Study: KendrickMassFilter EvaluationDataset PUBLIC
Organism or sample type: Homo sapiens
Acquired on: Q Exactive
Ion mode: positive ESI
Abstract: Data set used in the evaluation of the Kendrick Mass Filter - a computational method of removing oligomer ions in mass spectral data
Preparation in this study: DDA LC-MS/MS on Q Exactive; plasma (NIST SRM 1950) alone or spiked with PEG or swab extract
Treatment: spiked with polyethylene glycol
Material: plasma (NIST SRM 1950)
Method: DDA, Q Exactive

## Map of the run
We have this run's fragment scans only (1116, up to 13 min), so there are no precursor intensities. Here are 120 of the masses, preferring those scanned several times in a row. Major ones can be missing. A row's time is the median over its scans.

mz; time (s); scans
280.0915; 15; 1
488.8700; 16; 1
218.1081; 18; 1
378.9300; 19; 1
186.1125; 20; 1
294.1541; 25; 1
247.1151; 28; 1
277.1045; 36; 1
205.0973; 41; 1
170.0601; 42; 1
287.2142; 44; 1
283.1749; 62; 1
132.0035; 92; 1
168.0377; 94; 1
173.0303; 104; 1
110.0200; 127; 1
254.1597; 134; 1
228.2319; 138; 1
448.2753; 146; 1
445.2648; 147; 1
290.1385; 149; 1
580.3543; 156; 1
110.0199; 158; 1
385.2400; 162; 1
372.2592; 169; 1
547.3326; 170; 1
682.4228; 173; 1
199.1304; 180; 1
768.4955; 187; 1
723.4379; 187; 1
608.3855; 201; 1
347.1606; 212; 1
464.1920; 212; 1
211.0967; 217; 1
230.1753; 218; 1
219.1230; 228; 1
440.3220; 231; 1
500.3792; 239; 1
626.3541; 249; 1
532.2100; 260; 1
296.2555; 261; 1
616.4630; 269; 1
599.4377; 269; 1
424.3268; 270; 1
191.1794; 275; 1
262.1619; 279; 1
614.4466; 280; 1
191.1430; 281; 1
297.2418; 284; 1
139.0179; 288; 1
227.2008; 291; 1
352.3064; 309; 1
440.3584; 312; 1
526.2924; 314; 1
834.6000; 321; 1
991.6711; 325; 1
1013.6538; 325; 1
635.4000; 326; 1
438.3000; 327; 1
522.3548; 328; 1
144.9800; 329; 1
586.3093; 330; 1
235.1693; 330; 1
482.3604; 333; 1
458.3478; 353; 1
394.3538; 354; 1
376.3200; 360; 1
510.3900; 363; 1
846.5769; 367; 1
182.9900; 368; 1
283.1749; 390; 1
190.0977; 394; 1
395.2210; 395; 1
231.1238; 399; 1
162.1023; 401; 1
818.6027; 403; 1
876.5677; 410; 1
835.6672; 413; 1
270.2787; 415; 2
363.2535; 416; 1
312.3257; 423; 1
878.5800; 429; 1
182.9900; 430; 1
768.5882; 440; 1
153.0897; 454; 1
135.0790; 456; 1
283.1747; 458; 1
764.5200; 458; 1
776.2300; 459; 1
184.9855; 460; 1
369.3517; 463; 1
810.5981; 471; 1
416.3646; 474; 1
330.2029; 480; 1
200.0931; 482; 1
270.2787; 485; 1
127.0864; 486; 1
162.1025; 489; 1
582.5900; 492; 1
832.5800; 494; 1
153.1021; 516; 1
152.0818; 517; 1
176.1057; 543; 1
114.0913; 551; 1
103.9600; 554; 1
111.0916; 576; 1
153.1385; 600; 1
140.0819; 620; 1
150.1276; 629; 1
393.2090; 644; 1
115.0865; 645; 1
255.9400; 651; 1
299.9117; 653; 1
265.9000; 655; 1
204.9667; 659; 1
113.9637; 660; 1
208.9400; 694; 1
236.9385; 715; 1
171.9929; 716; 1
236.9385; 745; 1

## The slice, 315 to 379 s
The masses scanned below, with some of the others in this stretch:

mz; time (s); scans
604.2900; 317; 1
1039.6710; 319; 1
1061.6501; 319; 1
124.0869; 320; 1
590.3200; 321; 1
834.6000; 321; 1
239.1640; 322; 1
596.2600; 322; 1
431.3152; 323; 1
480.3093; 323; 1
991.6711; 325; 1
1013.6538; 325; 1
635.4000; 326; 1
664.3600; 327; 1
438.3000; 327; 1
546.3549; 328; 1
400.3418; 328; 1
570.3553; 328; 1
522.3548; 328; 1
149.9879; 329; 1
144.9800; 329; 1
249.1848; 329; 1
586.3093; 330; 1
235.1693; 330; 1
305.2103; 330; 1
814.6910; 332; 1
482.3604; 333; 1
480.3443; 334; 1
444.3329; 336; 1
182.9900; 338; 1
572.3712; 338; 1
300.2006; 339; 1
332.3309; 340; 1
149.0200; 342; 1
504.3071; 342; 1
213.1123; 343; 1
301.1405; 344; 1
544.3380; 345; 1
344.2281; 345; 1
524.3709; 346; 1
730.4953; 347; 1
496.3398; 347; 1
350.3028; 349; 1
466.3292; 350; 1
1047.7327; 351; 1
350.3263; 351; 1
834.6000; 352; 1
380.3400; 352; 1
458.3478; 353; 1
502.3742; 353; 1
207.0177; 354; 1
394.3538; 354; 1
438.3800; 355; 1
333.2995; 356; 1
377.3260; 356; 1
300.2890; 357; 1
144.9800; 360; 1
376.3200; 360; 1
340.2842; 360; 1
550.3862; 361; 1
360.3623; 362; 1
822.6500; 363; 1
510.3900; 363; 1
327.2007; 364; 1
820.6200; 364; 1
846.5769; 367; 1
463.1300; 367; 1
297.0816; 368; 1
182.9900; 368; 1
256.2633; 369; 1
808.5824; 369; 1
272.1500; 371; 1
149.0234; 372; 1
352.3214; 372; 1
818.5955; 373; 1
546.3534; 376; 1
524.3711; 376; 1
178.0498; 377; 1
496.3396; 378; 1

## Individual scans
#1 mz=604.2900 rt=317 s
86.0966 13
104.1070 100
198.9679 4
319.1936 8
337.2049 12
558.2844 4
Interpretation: Fragments with one fitting formula: 104.1070 C5H14NO+, 86.0966 C5H12N+. Possible markers: 104.1070 (choline). Ranked ion formulas (unconfirmed): C27H46N3O10S+ 0.13. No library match.

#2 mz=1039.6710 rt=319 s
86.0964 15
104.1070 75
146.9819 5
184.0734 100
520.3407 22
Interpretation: Tentative composition C52H101N2O14P2+. Estimated probability 0.80.
Peak formulas, by exact mass: m/z 184.0734 C5H15NO4P+; m/z 104.1070 C5H14NO+; m/z 86.0964 C5H12N+

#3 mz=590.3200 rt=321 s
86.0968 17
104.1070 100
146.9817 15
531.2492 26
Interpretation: Tentatively the lipid LPC 22:6 (C30H50NO7P, [M+Na]+). Estimated probability 0.68.
Peak formulas, by exact mass: m/z 531.2492 C27H41NaO7P+; m/z 146.9817 C2H5NaO4P+; m/z 104.1070 C5H14NO+; m/z 86.0968 C5H12N+

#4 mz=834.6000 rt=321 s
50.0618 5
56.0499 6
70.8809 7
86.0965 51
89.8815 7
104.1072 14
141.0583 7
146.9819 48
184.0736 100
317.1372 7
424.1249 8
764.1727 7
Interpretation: Tentative composition C46H86NNaO8P+. Estimated probability 0.63. Class: Glycerophospholipids.
Peak formulas, by exact mass: m/z 146.9819 C2H5NaO4P+; m/z 104.1072 C5H14NO+; m/z 86.0965 C5H12N+; m/z 56.0499 C3H6N+

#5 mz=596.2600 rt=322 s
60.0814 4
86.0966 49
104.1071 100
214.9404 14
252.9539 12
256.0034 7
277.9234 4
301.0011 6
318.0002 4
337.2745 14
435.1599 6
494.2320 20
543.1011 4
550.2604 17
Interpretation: Fragments with one fitting formula: 104.1071 C5H14NO+, 86.0966 C5H12N+. Possible markers: 104.1071 (choline), 86.0966 (leucine or isoleucine immonium). No confident formula. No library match.

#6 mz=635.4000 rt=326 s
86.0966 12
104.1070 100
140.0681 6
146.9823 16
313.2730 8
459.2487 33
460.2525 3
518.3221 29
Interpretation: Fragments with one fitting formula: 104.1070 C5H14NO+, 86.0966 C5H12N+. Possible markers: 104.1070 (choline). No confident formula. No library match.

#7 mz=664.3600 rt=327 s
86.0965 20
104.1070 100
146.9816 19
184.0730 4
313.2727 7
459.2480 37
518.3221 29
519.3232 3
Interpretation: Fragments with one fitting formula: 104.1070 C5H14NO+, 86.0965 C5H12N+. Possible markers: 104.1070 (choline). No confident formula. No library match.

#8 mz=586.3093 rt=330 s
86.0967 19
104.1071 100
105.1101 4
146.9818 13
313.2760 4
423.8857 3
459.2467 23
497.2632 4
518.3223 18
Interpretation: Fragments with one fitting formula: 104.1071 C5H14NO+, 86.0967 C5H12N+. Possible markers: 104.1071 (choline), 86.0967 (leucine or isoleucine immonium). No confident formula. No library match.

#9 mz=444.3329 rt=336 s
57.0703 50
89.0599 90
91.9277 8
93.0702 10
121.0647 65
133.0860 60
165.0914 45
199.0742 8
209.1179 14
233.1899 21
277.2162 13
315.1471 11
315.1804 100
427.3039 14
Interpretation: Likely CC(C)(C)CC(C)(C)c1ccc(OCCOCCOCCOCCOCCO)cc1 (C24H42O6, [M+NH4]+). Estimated probability 0.76. Class: Benzene and substituted derivatives.
Peak formulas, by exact mass: m/z 315.1804 C16H27O6+ (*c1ccc(OCCOCCOCCOCCOCCO)cc1); m/z 233.1899 C16H25O+ (*CCOc1ccc(C(C)(C)CC(C)(C)C)cc1); m/z 209.1179 C12H17O3+; m/z 165.0914 C10H13O2+; m/z 121.0647 C8H9O+; m/z 93.0702 C7H9+; m/z 57.0703 C4H9+ (*C(C)(C)C)
Chance of each structure for C24H42O6 [M+NH4]+: 76% CC(C)(C)CC(C)(C)c1ccc(OCCOCCOCCOCCOCCO)cc1; 24% other

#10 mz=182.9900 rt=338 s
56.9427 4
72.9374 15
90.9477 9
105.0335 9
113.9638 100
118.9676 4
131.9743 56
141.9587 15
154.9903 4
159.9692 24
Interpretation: Likely inorganic or metal-containing ion. Estimated probability 0.80.

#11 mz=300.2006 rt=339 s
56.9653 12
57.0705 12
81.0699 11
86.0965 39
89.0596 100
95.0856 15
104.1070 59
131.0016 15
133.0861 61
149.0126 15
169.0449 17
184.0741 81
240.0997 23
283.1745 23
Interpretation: Precursor loses NH3 to 283.1745. Fragments with one fitting formula: 104.1070 C5H14NO+, 95.0856 C7H11+, 89.0596 C4H9O2+, 86.0965 C5H12N+, 81.0699 C6H9+, 57.0705 C4H9+. Possible markers: 104.1070 (choline), 89.0596 (polyethylene glycol unit). No confident formula. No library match.

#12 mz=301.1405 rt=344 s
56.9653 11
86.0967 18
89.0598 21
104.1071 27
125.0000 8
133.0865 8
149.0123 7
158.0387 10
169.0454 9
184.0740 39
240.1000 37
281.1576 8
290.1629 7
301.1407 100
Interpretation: Fragments with one fitting formula: 133.0865 C6H13O3+, 104.1071 C5H14NO+, 89.0598 C4H9O2+, 86.0967 C5H12N+. Possible markers: 133.0865 (polyethylene glycol unit), 104.1071 (choline), 89.0598 (polyethylene glycol unit). No confident formula. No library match.

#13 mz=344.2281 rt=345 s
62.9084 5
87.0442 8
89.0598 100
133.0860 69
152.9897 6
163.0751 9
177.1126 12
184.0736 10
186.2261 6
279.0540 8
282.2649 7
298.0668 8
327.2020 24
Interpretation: heptaethylene glycol, OCCOCCOCCOCCOCCOCCOCCO or a close isomer (C14H30O8, [M+NH4]+). Estimated probability 0.95. Class: Organooxygen compounds.
Peak formulas, by exact mass: m/z 327.2020 C14H31O8+; m/z 177.1126 C8H17O4+; m/z 163.0751 C10H11O2+; m/z 133.0860 C6H13O3+; m/z 89.0598 C4H9O2+; m/z 87.0442 C4H7O2+
Chance of each structure for C14H30O8 [M+NH4]+: 46% heptaethylene glycol, OCCOCCOCCOCCOCCOCCOCCO; 54% other

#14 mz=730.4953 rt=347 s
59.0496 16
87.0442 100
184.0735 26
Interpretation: Fragments with one fitting formula: 87.0442 C4H7O2+, 59.0496 C3H7O+. No confident formula. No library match.

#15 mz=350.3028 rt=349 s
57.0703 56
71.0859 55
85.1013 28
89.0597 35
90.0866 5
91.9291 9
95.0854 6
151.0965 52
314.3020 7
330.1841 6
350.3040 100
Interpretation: Tentative composition C20H41NNaO2+. Estimated probability 0.51.
Peak formulas, by exact mass: m/z 350.3040 C20H41NNaO2+ precursor; m/z 95.0854 C7H11+; m/z 85.1013 C6H13+; m/z 71.0859 C5H11+; m/z 57.0703 C4H9+
Chance of each structure for C20H41NO2 [M+Na]+: 18% NAE 18:0, CCCCCCCCCCCCCCCCCC(=O)NCCO; 82% other

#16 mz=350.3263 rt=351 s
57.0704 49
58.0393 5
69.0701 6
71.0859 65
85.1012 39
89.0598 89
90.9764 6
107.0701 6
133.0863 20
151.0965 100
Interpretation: [M+NH4]+ of C19H40O4; a weak lead is 2-[2-(2-tridecoxyethoxy)ethoxy]ethanol, CCCCCCCCCCCCCOCCOCCOCCO or something close to it. Estimated probability 0.58. Class: Organooxygen compounds.
Peak formulas, by exact mass: m/z 151.0965 C6H15O4+; m/z 107.0701 C4H11O3+; m/z 85.1012 C6H13+; m/z 71.0859 C5H11+; m/z 69.0701 C5H9+; m/z 57.0704 C4H9+

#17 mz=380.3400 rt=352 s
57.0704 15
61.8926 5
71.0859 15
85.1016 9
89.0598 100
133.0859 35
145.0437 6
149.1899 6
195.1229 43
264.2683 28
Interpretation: Fragments with one fitting formula: 133.0859 C6H13O3+, 89.0598 C4H9O2+, 85.1016 C6H13+, 71.0859 C5H11+, 57.0704 C4H9+. Possible markers: 133.0859 (polyethylene glycol unit), 89.0598 (polyethylene glycol unit). No confident formula. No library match.

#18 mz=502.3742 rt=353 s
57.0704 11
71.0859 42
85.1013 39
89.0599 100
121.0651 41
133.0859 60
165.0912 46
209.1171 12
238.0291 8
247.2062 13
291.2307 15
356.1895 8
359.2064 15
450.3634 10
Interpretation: [M+NH4]+ of C27H48O7; a weak lead is CCCCCCCCCc1ccc(OCCOCCOCCOCCOCCOCCO)cc1 or something close to it. Estimated probability 0.52. Class: Phenol ethers.
Peak formulas, by exact mass: m/z 359.2064 C18H31O7+; m/z 247.2062 C17H27O+; m/z 209.1171 C12H17O3+; m/z 165.0912 C10H13O2+; m/z 121.0651 C8H9O+; m/z 85.1013 C6H13+; m/z 71.0859 C5H11+; m/z 57.0704 C4H9+
Chance of each structure for C27H48O7 [M+NH4]+: 41% CCCCCCCCCc1ccc(OCCOCCOCCOCCOCCOCCO)cc1; 15% CCCCCCC(C)(C)c1ccc(OCCOCCOCCOCCOCCOCCO)cc1; 5% CCCCCCCCCc1ccccc1OCCOCCOCCOCCOCCOCCO; 39% other

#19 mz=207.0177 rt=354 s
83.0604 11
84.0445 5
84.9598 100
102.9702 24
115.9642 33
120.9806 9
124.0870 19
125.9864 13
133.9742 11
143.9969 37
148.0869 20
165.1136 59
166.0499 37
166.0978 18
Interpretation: Fragments with one fitting formula: 83.0604 C4H7N2+. No confident formula. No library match.

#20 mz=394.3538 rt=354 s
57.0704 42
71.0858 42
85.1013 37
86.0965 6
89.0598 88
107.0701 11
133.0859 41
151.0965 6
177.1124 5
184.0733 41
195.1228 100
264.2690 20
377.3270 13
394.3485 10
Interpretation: Precursor loses NH3 to 377.3270. Fragments with one fitting formula: 151.0965 C6H15O4+, 133.0859 C6H13O3+, 107.0701 C4H11O3+, 89.0598 C4H9O2+, 86.0965 C5H12N+, 85.1013 C6H13+, 71.0858 C5H11+, 57.0704 C4H9+. Possible markers: 133.0859 (polyethylene glycol unit), 89.0598 (polyethylene glycol unit). No confident formula. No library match.

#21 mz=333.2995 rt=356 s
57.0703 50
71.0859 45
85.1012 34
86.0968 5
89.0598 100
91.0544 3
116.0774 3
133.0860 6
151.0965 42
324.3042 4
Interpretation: Elutes with scan 16, and the two masses fit one molecule, C19H40O4, as [M+NH4]+ there and [M+H]+ here. [M+H]+ of C19H40O4; a weak lead is 2-[2-(2-tridecoxyethoxy)ethoxy]ethanol, CCCCCCCCCCCCCOCCOCCOCCO or something close to it. Estimated probability 0.64. Class: Organooxygen compounds.
Peak formulas, by exact mass: m/z 151.0965 C6H15O4+; m/z 85.1012 C6H13+; m/z 71.0859 C5H11+; m/z 57.0703 C4H9+

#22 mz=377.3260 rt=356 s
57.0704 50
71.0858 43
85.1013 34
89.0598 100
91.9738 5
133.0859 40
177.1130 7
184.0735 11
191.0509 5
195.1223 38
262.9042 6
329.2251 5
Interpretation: [M+H]+ of C21H44O5; a weak lead is 2-[2-[2-(2-tridecoxyethoxy)ethoxy]ethoxy]ethanol, CCCCCCCCCCCCCOCCOCCOCCOCCO or something close to it. Estimated probability 0.58. Class: Organooxygen compounds.
Peak formulas, by exact mass: m/z 195.1223 C8H19O5+; m/z 85.1013 C6H13+; m/z 71.0858 C5H11+; m/z 57.0704 C4H9+

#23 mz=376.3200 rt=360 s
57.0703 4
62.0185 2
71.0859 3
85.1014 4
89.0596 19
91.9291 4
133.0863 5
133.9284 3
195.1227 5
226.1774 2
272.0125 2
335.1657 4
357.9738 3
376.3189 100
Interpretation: Fragments with one fitting formula: 133.0863 C6H13O3+, 89.0596 C4H9O2+, 85.1014 C6H13+, 71.0859 C5H11+, 57.0703 C4H9+. Possible markers: 133.0863 (polyethylene glycol unit), 89.0596 (polyethylene glycol unit). No confident formula. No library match.

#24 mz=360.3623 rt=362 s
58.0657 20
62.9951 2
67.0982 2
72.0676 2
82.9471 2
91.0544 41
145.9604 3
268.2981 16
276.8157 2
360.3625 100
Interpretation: Fragments with one fitting formula: 91.0544 C7H7+, 58.0657 C3H8N+. Possible markers: 91.0544 (benzyl or tropylium). No confident formula. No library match.

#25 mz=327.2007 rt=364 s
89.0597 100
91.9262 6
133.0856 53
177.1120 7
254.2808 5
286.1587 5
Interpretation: heptaethylene glycol, OCCOCCOCCOCCOCCOCCOCCO or a close isomer (C14H30O8, [M+H]+). Estimated probability 0.93. Class: Organooxygen compounds.
Peak formulas, by exact mass: m/z 177.1120 C8H17O4+; m/z 133.0856 C6H13O3+; m/z 89.0597 C4H9O2+
Chance of each structure for C14H30O8 [M+H]+: 48% heptaethylene glycol, OCCOCCOCCOCCOCCOCCOCCO; 52% other

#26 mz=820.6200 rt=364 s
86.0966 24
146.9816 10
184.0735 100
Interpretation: Probably PC O-40:6, C48H86NO7P, as [M+H]+. Estimated probability 0.72.
Peak formulas, by exact mass: m/z 184.0735 C5H15NO4P+; m/z 86.0966 C5H12N+

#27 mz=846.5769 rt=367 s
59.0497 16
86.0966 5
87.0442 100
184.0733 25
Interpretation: Fragments with one fitting formula: 87.0442 C4H7O2+, 59.0497 C3H7O+. No confident formula. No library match.

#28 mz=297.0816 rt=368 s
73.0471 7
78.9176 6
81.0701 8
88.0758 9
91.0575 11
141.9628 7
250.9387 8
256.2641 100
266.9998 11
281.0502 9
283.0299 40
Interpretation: Likely metal adduct ion. Estimated probability 0.76.

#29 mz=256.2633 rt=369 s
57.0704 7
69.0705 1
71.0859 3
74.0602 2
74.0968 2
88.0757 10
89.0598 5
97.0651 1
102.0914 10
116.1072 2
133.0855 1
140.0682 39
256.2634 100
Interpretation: Ion C16H34NO+, likely [M+H]+ of C16H33NO; structure open.

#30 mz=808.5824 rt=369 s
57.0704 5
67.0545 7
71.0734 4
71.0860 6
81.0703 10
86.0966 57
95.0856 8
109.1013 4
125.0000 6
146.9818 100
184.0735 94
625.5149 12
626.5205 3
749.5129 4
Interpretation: Tentative composition C44H84NNaO8P+. Estimated probability 0.81. Class: Glycerophospholipids.
Peak formulas, by exact mass: m/z 146.9818 C2H5NaO4P+; m/z 109.1013 C8H13+; m/z 95.0856 C7H11+; m/z 86.0966 C5H12N+; m/z 81.0703 C6H9+; m/z 71.0860 C5H11+; m/z 67.0545 C5H7+; m/z 57.0704 C4H9+

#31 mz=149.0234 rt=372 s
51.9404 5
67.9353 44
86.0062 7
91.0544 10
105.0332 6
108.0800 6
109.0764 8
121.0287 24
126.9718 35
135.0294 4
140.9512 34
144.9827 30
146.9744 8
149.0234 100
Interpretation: Tentative composition C8H5O3+. A better scan would help confirm this.

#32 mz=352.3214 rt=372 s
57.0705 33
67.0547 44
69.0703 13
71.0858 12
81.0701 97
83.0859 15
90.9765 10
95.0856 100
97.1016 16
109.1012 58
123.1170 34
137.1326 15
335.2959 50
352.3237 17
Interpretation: Tentatively the lipid FA 22:3 (C22H38O2, [M+NH4]+). Estimated probability 0.50.
Peak formulas, by exact mass: m/z 352.3237 C22H42NO2+ precursor; m/z 335.2959 C22H39O2+; m/z 137.1326 C10H17+; m/z 123.1170 C9H15+; m/z 109.1012 C8H13+; m/z 97.1016 C7H13+; m/z 95.0856 C7H11+; m/z 83.0859 C6H11+; m/z 81.0701 C6H9+; m/z 71.0858 C5H11+; m/z 69.0703 C5H9+; m/z 67.0547 C5H7+; m/z 57.0705 C4H9+

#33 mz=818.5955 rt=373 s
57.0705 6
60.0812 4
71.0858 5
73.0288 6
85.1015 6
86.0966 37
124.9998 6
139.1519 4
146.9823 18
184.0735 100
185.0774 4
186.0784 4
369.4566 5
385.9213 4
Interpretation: Fragments with one fitting formula: 86.0966 C5H12N+, 85.1015 C6H13+, 73.0288 C3H5O2+, 71.0858 C5H11+, 57.0705 C4H9+. No confident formula. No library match.

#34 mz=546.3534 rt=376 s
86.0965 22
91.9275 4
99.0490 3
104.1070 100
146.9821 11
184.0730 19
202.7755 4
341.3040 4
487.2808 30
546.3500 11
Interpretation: Ion C26H54NNaO7P+, likely [M+Na]+ of C26H54NO7P; structure open. Estimated probability 0.96. Class: Glycerophospholipids.
Peak formulas, by exact mass: m/z 546.3500 C26H54NNaO7P+ precursor; m/z 487.2808 C23H45NaO7P+; m/z 341.3040 C21H41O3+; m/z 146.9821 C2H5NaO4P+; m/z 104.1070 C5H14NO+; m/z 86.0965 C5H12N+

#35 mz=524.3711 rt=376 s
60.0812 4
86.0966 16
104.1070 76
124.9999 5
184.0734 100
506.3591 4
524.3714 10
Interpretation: Comes out with scan 34, and together they fit one molecule, C26H54NO7P, as [M+Na]+ there and [M+H]+ here. lysophosphatidylcholine; LPC 18:0; C26H54NO7P; [M+H]+.
Peak formulas, by exact mass: m/z 524.3714 C26H55NO7P+ precursor; m/z 506.3591 C26H53NO6P+; m/z 184.0734 C5H15NO4P+; m/z 124.9999 C2H6O4P+; m/z 104.1070 C5H14NO+; m/z 86.0966 C5H12N+

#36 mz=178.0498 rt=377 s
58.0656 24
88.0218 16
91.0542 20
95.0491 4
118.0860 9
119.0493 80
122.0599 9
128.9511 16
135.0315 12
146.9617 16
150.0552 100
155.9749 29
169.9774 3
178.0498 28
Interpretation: Tentative composition C9H8NO3+. Estimated probability 0.62.
Peak formulas, by exact mass: m/z 178.0498 C9H8NO3+ precursor; m/z 150.0552 C8H8NO2+; m/z 135.0315 C7H5NO2+•; m/z 122.0599 C7H8NO+; m/z 119.0493 C8H7O+; m/z 91.0542 C7H7+

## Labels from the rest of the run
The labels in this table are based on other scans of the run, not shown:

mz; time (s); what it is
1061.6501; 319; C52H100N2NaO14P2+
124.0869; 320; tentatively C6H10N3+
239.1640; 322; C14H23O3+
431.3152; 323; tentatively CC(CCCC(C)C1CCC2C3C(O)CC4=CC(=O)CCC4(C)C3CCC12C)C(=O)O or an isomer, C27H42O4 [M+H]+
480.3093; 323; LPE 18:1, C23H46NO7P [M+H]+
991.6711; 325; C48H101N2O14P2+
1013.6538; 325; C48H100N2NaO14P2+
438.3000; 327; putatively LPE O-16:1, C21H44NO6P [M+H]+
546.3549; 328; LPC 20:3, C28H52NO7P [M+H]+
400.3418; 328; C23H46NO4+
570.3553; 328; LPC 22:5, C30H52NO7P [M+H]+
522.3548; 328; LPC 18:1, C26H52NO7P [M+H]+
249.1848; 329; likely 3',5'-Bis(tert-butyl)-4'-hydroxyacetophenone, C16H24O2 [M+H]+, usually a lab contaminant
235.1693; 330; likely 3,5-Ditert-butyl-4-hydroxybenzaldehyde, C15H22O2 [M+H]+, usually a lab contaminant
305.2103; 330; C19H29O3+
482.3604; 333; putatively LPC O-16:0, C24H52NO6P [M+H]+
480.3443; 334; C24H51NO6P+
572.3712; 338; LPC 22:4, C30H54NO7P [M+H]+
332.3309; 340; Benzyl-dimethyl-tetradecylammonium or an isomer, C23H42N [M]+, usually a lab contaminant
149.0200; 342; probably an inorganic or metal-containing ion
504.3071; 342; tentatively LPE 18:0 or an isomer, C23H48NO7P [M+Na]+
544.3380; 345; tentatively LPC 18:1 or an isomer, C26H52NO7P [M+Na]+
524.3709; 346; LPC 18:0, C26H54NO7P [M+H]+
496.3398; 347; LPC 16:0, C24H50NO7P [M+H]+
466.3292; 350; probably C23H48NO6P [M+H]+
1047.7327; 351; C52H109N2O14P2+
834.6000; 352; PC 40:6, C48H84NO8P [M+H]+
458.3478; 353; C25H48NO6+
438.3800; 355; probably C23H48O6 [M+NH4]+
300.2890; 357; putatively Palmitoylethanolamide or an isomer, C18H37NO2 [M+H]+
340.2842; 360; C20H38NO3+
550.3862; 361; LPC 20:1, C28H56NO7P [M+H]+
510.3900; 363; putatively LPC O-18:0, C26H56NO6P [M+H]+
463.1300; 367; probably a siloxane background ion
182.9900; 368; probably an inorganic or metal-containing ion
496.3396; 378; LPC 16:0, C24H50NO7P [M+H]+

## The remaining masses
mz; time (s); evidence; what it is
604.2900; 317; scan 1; no label
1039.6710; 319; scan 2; tentatively C52H101N2O14P2+
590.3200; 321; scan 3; tentatively LPC 22:6, C30H50NO7P [M+Na]+
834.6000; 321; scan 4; tentatively C46H86NNaO8P+
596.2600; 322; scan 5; no label
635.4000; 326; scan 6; no label
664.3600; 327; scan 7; no label
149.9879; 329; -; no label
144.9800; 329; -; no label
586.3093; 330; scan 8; no label
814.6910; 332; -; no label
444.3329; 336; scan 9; likely CC(C)(C)CC(C)(C)c1ccc(OCCOCCOCCOCCOCCO)cc1, C24H42O6 [M+NH4]+, usually a lab contaminant
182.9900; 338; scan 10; probably an inorganic or metal-containing ion
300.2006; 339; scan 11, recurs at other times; no label (perhaps background, or a peak's tail)
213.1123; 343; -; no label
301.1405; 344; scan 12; no label
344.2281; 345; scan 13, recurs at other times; heptaethylene glycol or an isomer, C14H30O8 [M+NH4]+, usually a lab contaminant (perhaps background, or a peak's tail)
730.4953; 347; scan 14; no label
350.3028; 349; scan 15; tentatively C20H41NNaO2+
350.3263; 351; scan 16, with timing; probably [M+NH4]+ of the molecule that gives 333.2995 (tentatively 2-[2-(2-tridecoxyethoxy)ethoxy]ethanol or an isomer), usually a lab contaminant
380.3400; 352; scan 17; no label
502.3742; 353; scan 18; tentatively CCCCCCCCCc1ccc(OCCOCCOCCOCCOCCOCCO)cc1 or an isomer, C27H48O7 [M+NH4]+, usually a lab contaminant
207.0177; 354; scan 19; no label
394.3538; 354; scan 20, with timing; probably [M+NH4]+ of the molecule that gives 377.3260 (C21H44O5), usually a lab contaminant
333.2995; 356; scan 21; tentatively 2-[2-(2-tridecoxyethoxy)ethoxy]ethanol or an isomer, C19H40O4 [M+H]+, usually a lab contaminant
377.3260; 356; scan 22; tentatively 2-[2-[2-(2-tridecoxyethoxy)ethoxy]ethoxy]ethanol or an isomer, C21H44O5 [M+H]+, usually a lab contaminant
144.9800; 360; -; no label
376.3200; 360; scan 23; no label
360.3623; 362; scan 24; no label
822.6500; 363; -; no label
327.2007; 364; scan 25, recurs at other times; heptaethylene glycol or an isomer, C14H30O8 [M+H]+, usually a lab contaminant (perhaps background, or a peak's tail)
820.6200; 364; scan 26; likely PC O-40:6, C48H86NO7P [M+H]+
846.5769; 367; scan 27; no label
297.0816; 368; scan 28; probably a metal adduct ion
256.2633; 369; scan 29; probably C16H33NO [M+H]+
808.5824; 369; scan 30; tentatively C44H84NNaO8P+
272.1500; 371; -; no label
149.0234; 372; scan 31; tentatively C8H5O3+
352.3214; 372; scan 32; tentatively FA 22:3, C22H38O2 [M+NH4]+
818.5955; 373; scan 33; no label
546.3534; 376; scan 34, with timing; probably [M+Na]+ of the molecule that gives 524.3711 (LPC 18:0)
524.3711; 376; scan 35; LPC 18:0, C26H54NO7P [M+H]+
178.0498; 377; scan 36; tentatively C9H8NO3+

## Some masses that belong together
- At 356 s, 2 masses probably come from one molecule, tentatively 2-[2-(2-tridecoxyethoxy)ethoxy]ethanol or an isomer (C19H40O4), usually a lab contaminant: 333.2995 [M+H]+ and 350.3263 [M+NH4]+.
- At 356 s, 2 masses probably come from one molecule, tentatively 2-[2-[2-(2-tridecoxyethoxy)ethoxy]ethoxy]ethanol or an isomer (C21H44O5), usually a lab contaminant: 377.3260 [M+H]+ and 394.3538 [M+NH4]+.
- At 376 s, 2 masses probably come from one molecule, LPC 18:0 (C26H54NO7P): 524.3711 [M+H]+ and 546.3534 [M+Na]+.